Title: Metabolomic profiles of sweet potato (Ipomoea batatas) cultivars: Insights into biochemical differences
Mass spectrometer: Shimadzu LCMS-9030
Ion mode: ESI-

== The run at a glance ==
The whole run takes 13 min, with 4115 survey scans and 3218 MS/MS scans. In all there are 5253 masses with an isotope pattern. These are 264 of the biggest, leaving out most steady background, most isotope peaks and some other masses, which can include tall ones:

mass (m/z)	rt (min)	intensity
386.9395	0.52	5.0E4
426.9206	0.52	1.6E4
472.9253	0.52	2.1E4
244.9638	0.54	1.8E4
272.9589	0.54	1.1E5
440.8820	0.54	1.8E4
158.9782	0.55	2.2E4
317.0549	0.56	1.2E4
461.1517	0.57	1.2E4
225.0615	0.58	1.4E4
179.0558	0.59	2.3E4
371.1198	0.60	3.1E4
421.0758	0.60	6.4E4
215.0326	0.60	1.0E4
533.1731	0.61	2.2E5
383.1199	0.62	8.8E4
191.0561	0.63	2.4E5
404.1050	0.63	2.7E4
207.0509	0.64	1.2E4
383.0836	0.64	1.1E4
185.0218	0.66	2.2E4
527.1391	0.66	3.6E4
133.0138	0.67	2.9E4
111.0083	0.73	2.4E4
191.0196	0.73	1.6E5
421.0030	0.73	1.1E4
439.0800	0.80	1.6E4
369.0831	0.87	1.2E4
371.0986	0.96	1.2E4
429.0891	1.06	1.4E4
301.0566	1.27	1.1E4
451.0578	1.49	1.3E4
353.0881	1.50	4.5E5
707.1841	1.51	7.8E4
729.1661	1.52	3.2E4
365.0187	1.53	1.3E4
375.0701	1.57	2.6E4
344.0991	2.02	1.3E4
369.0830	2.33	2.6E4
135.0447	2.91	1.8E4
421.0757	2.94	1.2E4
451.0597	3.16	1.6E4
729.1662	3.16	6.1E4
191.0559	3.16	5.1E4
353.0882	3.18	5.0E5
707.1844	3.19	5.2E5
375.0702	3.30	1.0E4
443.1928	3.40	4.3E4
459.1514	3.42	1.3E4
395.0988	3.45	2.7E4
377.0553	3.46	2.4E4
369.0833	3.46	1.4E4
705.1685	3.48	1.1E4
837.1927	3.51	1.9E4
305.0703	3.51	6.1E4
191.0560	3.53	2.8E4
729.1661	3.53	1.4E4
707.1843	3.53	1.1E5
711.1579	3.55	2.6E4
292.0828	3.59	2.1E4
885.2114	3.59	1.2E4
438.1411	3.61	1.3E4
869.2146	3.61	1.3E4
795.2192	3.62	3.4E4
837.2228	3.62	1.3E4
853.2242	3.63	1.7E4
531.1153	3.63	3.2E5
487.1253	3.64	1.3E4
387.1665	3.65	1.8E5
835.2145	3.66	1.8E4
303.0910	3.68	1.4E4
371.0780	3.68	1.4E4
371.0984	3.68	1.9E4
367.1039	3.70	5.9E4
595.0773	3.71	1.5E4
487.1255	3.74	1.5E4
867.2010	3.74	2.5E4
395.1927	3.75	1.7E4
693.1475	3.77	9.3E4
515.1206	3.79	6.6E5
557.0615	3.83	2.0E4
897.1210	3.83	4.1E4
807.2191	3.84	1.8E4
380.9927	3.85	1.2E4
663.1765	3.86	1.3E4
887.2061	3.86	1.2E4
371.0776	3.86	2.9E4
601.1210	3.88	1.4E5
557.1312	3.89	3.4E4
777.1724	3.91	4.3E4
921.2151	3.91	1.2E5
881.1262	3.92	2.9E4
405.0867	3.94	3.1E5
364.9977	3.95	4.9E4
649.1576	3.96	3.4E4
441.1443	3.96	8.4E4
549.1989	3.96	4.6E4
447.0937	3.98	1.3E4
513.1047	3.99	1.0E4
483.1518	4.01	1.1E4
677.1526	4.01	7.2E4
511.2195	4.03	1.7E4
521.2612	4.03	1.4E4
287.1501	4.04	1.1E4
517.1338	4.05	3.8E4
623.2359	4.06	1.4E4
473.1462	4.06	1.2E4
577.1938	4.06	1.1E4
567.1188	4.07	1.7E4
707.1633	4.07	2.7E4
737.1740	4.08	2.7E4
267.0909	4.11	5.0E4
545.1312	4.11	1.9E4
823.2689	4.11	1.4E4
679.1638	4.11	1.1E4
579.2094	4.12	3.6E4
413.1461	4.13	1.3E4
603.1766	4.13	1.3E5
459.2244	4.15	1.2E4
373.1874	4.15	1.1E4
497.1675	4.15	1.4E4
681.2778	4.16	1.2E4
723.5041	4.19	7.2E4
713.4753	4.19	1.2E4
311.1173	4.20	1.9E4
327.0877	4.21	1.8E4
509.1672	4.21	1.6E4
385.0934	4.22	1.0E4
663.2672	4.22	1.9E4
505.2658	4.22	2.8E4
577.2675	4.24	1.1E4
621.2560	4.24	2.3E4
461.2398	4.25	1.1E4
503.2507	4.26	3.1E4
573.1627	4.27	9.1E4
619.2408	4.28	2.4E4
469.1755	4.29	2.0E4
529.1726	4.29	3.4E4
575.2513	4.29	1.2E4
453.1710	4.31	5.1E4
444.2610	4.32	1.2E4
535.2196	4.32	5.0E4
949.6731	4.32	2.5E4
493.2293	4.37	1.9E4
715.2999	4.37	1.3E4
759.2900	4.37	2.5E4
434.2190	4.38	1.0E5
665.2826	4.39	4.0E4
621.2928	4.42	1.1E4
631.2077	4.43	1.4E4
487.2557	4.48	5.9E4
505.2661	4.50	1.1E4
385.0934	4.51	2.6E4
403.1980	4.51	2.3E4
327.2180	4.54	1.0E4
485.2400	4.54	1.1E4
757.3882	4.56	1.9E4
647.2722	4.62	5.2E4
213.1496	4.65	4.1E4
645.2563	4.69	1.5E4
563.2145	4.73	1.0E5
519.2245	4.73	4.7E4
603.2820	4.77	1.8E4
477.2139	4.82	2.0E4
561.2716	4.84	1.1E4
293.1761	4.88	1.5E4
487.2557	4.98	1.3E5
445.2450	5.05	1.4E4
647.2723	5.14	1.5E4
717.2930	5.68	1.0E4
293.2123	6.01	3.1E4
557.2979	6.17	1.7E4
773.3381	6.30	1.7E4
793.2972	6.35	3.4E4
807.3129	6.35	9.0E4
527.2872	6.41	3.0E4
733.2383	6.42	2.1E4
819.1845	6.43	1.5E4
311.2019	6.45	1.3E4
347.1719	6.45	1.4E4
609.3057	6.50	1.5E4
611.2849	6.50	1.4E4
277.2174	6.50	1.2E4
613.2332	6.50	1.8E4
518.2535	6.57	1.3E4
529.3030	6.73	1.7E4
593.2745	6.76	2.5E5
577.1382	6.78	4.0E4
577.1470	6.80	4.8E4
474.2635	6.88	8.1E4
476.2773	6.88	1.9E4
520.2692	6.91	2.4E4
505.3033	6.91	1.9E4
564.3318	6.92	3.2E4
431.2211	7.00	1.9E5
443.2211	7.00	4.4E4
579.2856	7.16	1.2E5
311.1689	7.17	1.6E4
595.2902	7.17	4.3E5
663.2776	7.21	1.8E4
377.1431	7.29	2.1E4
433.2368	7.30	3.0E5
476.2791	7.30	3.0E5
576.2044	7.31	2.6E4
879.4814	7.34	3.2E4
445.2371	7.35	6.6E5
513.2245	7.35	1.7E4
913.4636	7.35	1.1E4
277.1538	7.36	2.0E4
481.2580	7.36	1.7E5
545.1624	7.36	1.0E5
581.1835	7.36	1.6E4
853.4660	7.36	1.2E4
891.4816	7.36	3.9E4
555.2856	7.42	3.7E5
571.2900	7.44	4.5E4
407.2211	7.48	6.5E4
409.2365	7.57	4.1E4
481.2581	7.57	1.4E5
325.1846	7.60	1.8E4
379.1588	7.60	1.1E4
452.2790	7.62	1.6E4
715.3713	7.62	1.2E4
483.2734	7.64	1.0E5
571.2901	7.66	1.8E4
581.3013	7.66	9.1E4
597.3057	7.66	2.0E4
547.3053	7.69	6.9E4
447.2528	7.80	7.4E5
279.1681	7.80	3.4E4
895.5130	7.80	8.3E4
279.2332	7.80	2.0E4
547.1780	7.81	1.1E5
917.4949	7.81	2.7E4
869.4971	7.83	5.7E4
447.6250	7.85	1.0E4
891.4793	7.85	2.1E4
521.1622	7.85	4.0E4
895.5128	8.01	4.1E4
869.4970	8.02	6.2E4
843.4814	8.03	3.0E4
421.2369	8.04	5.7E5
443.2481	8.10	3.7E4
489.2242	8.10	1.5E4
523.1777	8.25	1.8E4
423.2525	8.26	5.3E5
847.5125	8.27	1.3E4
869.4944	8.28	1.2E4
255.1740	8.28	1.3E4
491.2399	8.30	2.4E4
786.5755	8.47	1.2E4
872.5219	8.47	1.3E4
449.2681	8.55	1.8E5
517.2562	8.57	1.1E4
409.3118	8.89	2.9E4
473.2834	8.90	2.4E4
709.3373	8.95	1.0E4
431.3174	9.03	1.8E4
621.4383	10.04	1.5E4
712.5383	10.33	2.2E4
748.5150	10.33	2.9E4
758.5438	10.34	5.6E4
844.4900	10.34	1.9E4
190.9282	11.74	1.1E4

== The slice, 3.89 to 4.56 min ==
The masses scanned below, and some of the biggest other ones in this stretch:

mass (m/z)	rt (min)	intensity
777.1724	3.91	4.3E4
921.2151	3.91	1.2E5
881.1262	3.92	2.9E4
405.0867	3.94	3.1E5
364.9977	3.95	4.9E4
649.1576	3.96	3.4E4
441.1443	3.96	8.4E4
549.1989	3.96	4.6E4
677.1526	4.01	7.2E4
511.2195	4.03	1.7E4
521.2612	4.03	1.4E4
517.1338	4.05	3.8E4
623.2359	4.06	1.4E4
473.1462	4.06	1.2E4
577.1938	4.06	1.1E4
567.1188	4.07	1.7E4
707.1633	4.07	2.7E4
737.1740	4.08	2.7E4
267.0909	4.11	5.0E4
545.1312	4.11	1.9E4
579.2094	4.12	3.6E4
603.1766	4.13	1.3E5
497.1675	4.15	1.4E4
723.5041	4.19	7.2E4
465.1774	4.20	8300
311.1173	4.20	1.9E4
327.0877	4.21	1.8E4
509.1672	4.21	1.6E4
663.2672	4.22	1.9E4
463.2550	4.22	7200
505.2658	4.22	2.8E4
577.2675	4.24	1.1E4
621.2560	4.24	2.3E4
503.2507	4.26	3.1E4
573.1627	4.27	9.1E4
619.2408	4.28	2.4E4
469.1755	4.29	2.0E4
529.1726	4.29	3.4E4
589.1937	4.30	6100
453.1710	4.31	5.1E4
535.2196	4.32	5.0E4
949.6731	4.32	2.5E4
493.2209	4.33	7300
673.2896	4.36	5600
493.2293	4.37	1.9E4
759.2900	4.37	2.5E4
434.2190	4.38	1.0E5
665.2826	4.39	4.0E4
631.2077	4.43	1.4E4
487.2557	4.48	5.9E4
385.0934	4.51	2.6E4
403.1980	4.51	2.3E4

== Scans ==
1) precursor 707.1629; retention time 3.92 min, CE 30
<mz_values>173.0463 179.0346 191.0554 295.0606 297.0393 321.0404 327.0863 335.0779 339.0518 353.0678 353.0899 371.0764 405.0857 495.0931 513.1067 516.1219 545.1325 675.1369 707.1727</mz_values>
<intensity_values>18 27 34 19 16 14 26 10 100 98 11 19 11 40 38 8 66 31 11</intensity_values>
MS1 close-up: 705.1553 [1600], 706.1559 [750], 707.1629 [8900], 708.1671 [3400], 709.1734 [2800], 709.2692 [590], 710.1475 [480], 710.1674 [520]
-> C35H31O16-; most likely C35H32O16 as [M-H]-. No structure assigned. Confidence 0.98. Likely class: 2-arylbenzofuran flavonoids.
Assigned peaks: 179.0346 C9H7O4-; 191.0554 C7H11O6-; 295.0606 C17H11O5-; 297.0393 C16H9O6-; 327.0863 C18H15O6-; 335.0779 C16H15O8-; 339.0518 C18H11O7-; 353.0678 C19H13O7-; 371.0764 C19H15O8-; 495.0931 C25H19O11-; 675.1369 C34H27O15- (CH4O lost)

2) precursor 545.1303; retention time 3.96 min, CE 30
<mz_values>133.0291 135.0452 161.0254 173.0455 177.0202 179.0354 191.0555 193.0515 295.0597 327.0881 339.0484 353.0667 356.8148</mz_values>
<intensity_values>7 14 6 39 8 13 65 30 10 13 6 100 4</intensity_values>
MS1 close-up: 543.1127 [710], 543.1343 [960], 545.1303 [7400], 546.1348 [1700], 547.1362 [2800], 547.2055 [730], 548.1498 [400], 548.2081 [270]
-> Ion formula C26H25O13-; adduct and structure open. Confidence 0.99.
Assigned peaks: 133.0291 C8H5O2-; 135.0452 C8H7O2-; 173.0455 C7H9O5-; 179.0354 C9H7O4-; 191.0555 C7H11O6-; 295.0597 C17H11O5-; 327.0881 C18H15O6-; 353.0667 C19H13O7-

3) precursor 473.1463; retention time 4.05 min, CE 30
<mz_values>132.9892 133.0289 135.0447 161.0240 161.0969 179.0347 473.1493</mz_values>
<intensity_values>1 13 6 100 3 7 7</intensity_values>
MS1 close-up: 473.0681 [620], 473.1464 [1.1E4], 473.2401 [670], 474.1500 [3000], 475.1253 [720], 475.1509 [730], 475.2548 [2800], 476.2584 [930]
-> C24H25O10-; most likely C24H26O10 as [M-H]-. No structure assigned. Confidence 0.91.
Assigned peaks: 133.0289 C8H5O2-; 135.0447 C8H7O2-; 161.0240 C9H5O3-; 179.0347 C9H7O4-; 473.1493 C24H25O10- (precursor)

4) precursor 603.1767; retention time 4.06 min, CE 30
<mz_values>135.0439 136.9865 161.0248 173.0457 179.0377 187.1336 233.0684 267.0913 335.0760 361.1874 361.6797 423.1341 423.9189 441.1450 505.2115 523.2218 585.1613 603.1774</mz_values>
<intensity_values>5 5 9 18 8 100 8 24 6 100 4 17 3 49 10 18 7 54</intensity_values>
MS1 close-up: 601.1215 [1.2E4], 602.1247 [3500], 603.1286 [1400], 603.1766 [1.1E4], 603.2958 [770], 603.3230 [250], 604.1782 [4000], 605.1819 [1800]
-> C26H35O14S-; most likely C26H36O14S as [M-H]-. No structure assigned. Confidence 0.82.
Assigned peaks: 135.0439 C8H7O2-; 161.0248 C9H5O3-; 173.0457 C7H9O5-; 179.0377 C6H11O4S-; 187.1336 C10H19O3-; 267.0913 C10H19O6S-; 335.0760 C16H15O8-; 361.1874 C17H29O8-; 423.1341 C17H27O10S-; 441.1450 C17H29O11S-; 585.1613 C26H33O13S- (H2O lost); 603.1774 C26H35O14S- (precursor)

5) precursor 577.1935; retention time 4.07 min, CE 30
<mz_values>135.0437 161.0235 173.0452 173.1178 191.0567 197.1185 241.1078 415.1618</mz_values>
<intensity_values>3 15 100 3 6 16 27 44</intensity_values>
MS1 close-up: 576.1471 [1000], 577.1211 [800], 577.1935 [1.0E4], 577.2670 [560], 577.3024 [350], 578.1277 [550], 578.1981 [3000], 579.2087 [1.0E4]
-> C28H33O13-; most likely C28H34O13 as [M-H]-. No structure assigned. Confidence 0.84.
Assigned peaks: 161.0235 C9H5O3-; 173.0452 C7H9O5-; 191.0567 C7H11O6-; 197.1185 C11H17O3-; 241.1078 C12H17O5-; 415.1618 C19H27O10-

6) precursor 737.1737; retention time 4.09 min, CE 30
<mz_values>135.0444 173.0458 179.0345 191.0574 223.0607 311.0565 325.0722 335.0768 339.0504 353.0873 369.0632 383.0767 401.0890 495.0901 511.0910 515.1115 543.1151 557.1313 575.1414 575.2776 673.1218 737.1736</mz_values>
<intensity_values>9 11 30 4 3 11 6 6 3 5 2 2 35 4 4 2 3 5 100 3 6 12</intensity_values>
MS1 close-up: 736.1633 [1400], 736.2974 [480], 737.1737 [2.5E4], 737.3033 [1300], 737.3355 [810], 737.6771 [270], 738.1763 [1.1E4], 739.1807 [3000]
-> C36H33O17-; most likely C36H34O17 as [M-H]-. No structure assigned. Confidence 0.91.
Assigned peaks: 135.0444 C8H7O2-; 173.0458 C7H9O5-; 179.0345 C9H7O4-; 311.0565 C17H11O6-; 325.0722 C18H13O6-; 335.0768 C16H15O8-; 353.0873 C16H17O9-; 401.0890 C20H17O9-; 495.0901 C25H19O11-; 557.1313 C27H25O13-; 575.1414 C27H27O14-; 673.1218 C34H25O15-; 737.1736 C36H33O17- (precursor)

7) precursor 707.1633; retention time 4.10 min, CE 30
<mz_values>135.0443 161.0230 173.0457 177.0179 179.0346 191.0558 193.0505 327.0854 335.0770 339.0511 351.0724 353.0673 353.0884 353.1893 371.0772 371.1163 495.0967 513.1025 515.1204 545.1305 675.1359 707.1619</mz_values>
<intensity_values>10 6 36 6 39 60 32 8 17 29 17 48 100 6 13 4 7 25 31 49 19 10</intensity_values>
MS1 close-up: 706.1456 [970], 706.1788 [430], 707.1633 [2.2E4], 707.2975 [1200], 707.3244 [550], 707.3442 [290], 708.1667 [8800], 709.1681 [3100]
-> C35H31O16-; most likely C35H32O16 as [M-H]-. No structure assigned. Confidence 0.97.
Assigned peaks: 135.0443 C8H7O2-; 173.0457 C7H9O5-; 179.0346 C9H7O4-; 191.0558 C7H11O6-; 193.0505 C10H9O4-; 327.0854 C18H15O6-; 335.0770 C16H15O8-; 339.0511 C18H11O7-; 351.0724 C16H15O9-; 353.0673 C19H13O7-; 353.0884 C16H17O9-; 353.1893 C26H25O-; 371.0772 C19H15O8-; 513.1025 C25H21O12-; 515.1204 C25H23O12-; 545.1305 C26H25O13-; 675.1359 C34H27O15- (CH4O lost); 707.1619 C35H31O16- (precursor)

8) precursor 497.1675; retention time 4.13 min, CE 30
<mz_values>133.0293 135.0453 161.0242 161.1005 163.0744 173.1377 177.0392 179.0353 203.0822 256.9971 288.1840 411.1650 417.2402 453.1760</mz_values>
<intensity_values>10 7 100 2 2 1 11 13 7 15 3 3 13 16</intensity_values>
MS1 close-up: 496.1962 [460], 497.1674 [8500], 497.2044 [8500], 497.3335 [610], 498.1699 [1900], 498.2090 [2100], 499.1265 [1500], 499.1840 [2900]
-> Ion formula C23H29O12-; adduct and structure open. Confidence 0.98.
Assigned peaks: 133.0293 C8H5O2-; 135.0453 C8H7O2-; 161.0242 C9H5O3-; 177.0392 C6H9O6-; 179.0353 C9H7O4-; 453.1760 C22H29O10- (CO2 lost)

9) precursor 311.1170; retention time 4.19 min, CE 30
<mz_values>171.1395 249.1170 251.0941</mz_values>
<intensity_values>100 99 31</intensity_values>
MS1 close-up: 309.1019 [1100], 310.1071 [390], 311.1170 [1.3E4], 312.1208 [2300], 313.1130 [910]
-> Ion formula probably C12H23O7S-. This scan alone may not settle the call. Confidence 0.84.
Assigned peaks: 171.1395 C10H19O2-; 249.1170 C11H21O4S- (CH2O3 lost); 251.0941 C10H19O5S- (C2H4O2 lost)

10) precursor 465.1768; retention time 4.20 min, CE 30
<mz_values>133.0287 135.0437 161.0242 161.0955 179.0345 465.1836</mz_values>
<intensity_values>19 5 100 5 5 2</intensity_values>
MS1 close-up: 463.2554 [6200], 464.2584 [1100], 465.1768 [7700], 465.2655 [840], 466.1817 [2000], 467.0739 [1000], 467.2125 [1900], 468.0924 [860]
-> C23H29O10-; most likely C23H30O10 as [M-H]-. No structure assigned. Confidence 0.82. Likely class: Cinnamic acids and derivatives.
Assigned peaks: 133.0287 C8H5O2-; 161.0242 C9H5O3-; 179.0345 C9H7O4-

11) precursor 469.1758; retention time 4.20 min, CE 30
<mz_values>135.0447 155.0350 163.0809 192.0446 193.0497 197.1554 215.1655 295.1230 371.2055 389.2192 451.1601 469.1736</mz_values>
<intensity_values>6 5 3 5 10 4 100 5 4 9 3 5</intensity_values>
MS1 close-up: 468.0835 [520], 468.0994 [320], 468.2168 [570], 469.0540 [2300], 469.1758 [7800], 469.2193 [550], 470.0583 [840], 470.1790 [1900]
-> Ranked ion formulas (unconfirmed): C19H35O9P2-, score 0.75; C19H33O11S-, score 0.19. Assuming C19H35O9P2-: fragment formulas: 295.1230 C12H25O4P2-, 215.1655 C12H23O3-, 193.0497 C10H9O4-, 155.0350 C7H7O4-, 135.0447 C8H7O2-. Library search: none.

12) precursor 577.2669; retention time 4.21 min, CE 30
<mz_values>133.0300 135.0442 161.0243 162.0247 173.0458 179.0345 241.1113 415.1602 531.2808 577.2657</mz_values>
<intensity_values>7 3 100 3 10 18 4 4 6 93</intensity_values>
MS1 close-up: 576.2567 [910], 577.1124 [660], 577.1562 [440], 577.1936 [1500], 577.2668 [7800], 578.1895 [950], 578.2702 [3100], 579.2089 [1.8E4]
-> C30H41O11-; most likely C30H42O11 as [M-H]-. No structure assigned. This scan alone may not settle the call. Confidence 0.90.
Assigned peaks: 133.0300 C8H5O2-; 161.0243 C9H5O3-; 173.0458 C7H9O5-; 179.0345 C9H7O4-; 577.2657 C30H41O11- (precursor)

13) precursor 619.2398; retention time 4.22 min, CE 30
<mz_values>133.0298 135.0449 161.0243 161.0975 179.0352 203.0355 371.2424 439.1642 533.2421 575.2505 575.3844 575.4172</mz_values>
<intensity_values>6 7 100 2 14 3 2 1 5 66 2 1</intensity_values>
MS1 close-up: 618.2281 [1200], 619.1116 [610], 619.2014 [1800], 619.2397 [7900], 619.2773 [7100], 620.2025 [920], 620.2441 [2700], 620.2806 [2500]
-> Ion formula probably C31H39O13-. Confidence 0.60. The spectrum may be mixed.
Assigned peaks: 133.0298 C8H5O2-; 135.0449 C8H7O2-; 161.0243 C9H5O3-; 179.0352 C9H7O4-; 575.2505 C30H39O11- (CO2 lost)

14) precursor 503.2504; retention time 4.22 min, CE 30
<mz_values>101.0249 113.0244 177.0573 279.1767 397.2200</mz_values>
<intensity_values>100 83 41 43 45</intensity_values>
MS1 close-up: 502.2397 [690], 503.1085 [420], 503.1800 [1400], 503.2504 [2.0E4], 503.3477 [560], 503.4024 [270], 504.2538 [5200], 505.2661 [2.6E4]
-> Ion formula probably C24H39O11-. Confidence 0.83.
Structure candidates for C24H40O11 [M-H]-, most likely first: CC1=CC(=O)CC(C)(C)C1CCC(C)OC1OC(COC2OCC(O)C(O)C2O)C(O)C(O)C1O (14%); none of these (86%)
Assigned peaks: 101.0249 C4H5O3-; 113.0244 C5H5O3-

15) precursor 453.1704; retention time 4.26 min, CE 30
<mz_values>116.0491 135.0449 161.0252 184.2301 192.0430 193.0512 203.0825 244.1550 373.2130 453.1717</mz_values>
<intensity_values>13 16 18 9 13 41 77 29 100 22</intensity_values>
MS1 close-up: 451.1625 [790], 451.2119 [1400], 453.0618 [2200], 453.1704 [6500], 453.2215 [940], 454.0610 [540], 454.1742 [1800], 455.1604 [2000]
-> C21H29N2O7S-; most likely C21H30N2O7S as [M-H]-. No structure assigned. This scan alone may not settle the call. Confidence 0.78.
Structure candidates for C21H30N2O7S [M-H]-, most likely first: O=C(CCCCCCCCCOS(=O)(=O)O)NC(Cc1c[nH]c2ccccc12)C(=O)O (in silico) (9%); CC(CCCCCCCC(=O)NC(Cc1c[nH]c2ccccc12)C(=O)O)OS(=O)(=O)O (in silico) (3%); none of these (88%)
Assigned peaks: 135.0449 C8H7O2-; 192.0430 C10H8O4-•; 193.0512 C10H9O4-; 203.0825 C11H11N2O2-; 244.1550 C12H22NO4-; 373.2130 C21H29N2O4- (SO3 lost); 453.1717 C21H29N2O7S- (precursor)

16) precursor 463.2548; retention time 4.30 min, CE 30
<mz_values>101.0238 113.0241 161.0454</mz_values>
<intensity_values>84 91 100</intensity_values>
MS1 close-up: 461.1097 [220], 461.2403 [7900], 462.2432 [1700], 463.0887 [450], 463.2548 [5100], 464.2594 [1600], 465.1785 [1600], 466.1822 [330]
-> Ion formula C22H39O10-; adduct and structure open. Confidence 0.91.
Assigned peaks: 101.0238 C4H5O3-; 113.0241 C5H5O3-; 161.0454 C6H9O5-

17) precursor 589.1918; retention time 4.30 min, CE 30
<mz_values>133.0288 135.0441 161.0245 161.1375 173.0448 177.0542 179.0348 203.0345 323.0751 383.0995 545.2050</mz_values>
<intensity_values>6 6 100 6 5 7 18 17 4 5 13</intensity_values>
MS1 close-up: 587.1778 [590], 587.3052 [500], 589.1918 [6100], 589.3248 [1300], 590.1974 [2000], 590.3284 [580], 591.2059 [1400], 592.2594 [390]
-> C29H33O13-; most likely C29H34O13 as [M-H]-. No structure assigned. Confidence 0.88.
Assigned peaks: 133.0288 C8H5O2-; 135.0441 C8H7O2-; 161.0245 C9H5O3-; 173.0448 C7H9O5-; 179.0348 C9H7O4-; 203.0345 C11H7O4-; 383.0995 C17H19O10-

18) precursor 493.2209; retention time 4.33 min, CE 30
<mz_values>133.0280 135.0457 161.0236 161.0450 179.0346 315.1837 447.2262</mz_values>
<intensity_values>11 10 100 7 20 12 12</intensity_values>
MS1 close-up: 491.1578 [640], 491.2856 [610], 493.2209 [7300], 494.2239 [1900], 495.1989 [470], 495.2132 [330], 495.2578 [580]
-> No confident formula. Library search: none.

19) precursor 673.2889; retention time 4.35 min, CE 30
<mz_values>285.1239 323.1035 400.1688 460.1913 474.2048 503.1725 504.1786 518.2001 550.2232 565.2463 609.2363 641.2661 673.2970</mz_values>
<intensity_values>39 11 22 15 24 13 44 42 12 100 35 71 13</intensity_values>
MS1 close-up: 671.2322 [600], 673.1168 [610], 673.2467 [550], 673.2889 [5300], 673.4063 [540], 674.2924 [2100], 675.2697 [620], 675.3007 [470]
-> C36H41N4O9-; most likely C36H42N4O9 as [M-H]-. No structure assigned. Confidence 0.89. Likely class: Tetrapyrroles and derivatives.
Assigned peaks: 285.1239 C16H17N2O3-; 323.1035 C18H15N2O4-; 400.1688 C29H22NO-; 460.1913 C31H26NO3-; 503.1725 C29H27O8-; 504.1786 C27H26N3O7-; 518.2001 C24H30N4O9-•; 550.2232 C34H32NO6-; 565.2463 C33H33N4O5-; 609.2363 C34H33N4O7-

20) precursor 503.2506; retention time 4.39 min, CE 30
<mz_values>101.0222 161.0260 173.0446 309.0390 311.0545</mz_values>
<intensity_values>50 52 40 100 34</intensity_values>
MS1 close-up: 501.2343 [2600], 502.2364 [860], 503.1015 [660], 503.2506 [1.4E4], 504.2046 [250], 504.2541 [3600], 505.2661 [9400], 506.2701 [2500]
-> Ion formula probably C24H39O11-. This scan alone may not settle the call. Much of the strong signal is not assigned to this ion.

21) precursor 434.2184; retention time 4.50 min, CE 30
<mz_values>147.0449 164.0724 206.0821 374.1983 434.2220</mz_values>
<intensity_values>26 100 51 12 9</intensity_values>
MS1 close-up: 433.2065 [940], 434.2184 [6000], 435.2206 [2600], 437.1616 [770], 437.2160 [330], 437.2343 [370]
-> Ion formula probably C23H32NO7-.

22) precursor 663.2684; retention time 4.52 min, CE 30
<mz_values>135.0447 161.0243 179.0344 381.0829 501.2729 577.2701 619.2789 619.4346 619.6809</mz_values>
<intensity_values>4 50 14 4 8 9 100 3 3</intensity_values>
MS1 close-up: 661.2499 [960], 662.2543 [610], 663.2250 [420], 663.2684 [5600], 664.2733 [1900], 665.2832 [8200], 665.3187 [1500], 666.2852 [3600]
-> Ion formula probably C33H43O14-. This scan alone may not settle the call.

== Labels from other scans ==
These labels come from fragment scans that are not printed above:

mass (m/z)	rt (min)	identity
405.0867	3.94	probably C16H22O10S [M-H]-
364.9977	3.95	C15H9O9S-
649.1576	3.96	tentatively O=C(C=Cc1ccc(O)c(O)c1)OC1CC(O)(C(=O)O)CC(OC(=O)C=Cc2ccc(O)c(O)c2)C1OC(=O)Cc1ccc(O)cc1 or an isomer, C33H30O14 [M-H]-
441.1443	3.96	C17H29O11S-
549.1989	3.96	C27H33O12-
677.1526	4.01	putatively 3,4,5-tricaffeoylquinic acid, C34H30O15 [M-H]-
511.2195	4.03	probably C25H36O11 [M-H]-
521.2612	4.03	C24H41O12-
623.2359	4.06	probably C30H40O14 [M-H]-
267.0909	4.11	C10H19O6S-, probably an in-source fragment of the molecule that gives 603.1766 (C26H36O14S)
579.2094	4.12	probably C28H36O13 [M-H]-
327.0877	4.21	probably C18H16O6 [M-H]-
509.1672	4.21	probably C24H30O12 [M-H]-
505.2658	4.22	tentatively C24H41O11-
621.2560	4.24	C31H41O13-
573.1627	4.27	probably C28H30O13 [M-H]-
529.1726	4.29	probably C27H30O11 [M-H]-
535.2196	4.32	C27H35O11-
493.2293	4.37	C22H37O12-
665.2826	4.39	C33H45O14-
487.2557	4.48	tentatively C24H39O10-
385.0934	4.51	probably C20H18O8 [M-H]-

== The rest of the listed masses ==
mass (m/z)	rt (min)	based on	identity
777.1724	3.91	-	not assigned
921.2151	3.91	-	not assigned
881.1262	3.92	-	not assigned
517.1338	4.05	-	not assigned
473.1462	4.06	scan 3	probably C24H26O10 [M-H]-
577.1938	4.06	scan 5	probably C28H34O13 [M-H]-
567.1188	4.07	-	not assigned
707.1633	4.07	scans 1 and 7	probably C35H32O16 [M-H]-
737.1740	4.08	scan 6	probably C36H34O17 [M-H]-
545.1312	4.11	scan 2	C26H25O13-
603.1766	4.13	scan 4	probably C26H36O14S [M-H]-
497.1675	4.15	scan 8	C23H29O12-
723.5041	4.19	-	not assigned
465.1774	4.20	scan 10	probably C23H30O10 [M-H]-
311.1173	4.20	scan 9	tentatively C12H23O7S-
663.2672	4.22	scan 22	tentatively C33H43O14-
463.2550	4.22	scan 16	C22H39O10-
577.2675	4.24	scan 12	probably C30H42O11 [M-H]-
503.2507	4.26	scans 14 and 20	tentatively C24H39O11-
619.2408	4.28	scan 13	tentatively C31H39O13- (the spectrum may be mixed)
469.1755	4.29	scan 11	not assigned
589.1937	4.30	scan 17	probably C29H34O13 [M-H]-
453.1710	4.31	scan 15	probably C21H30N2O7S [M-H]-
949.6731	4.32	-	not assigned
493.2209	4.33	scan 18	not assigned
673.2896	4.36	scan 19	probably C36H42N4O9 [M-H]-
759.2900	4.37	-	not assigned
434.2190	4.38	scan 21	tentatively C23H32NO7-
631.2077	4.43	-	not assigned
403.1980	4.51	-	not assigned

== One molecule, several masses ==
- At 4.13 min, 2 masses probably come from one molecule, C26H36O14S: 603.1766 [M-H]- and 267.0909 fragment.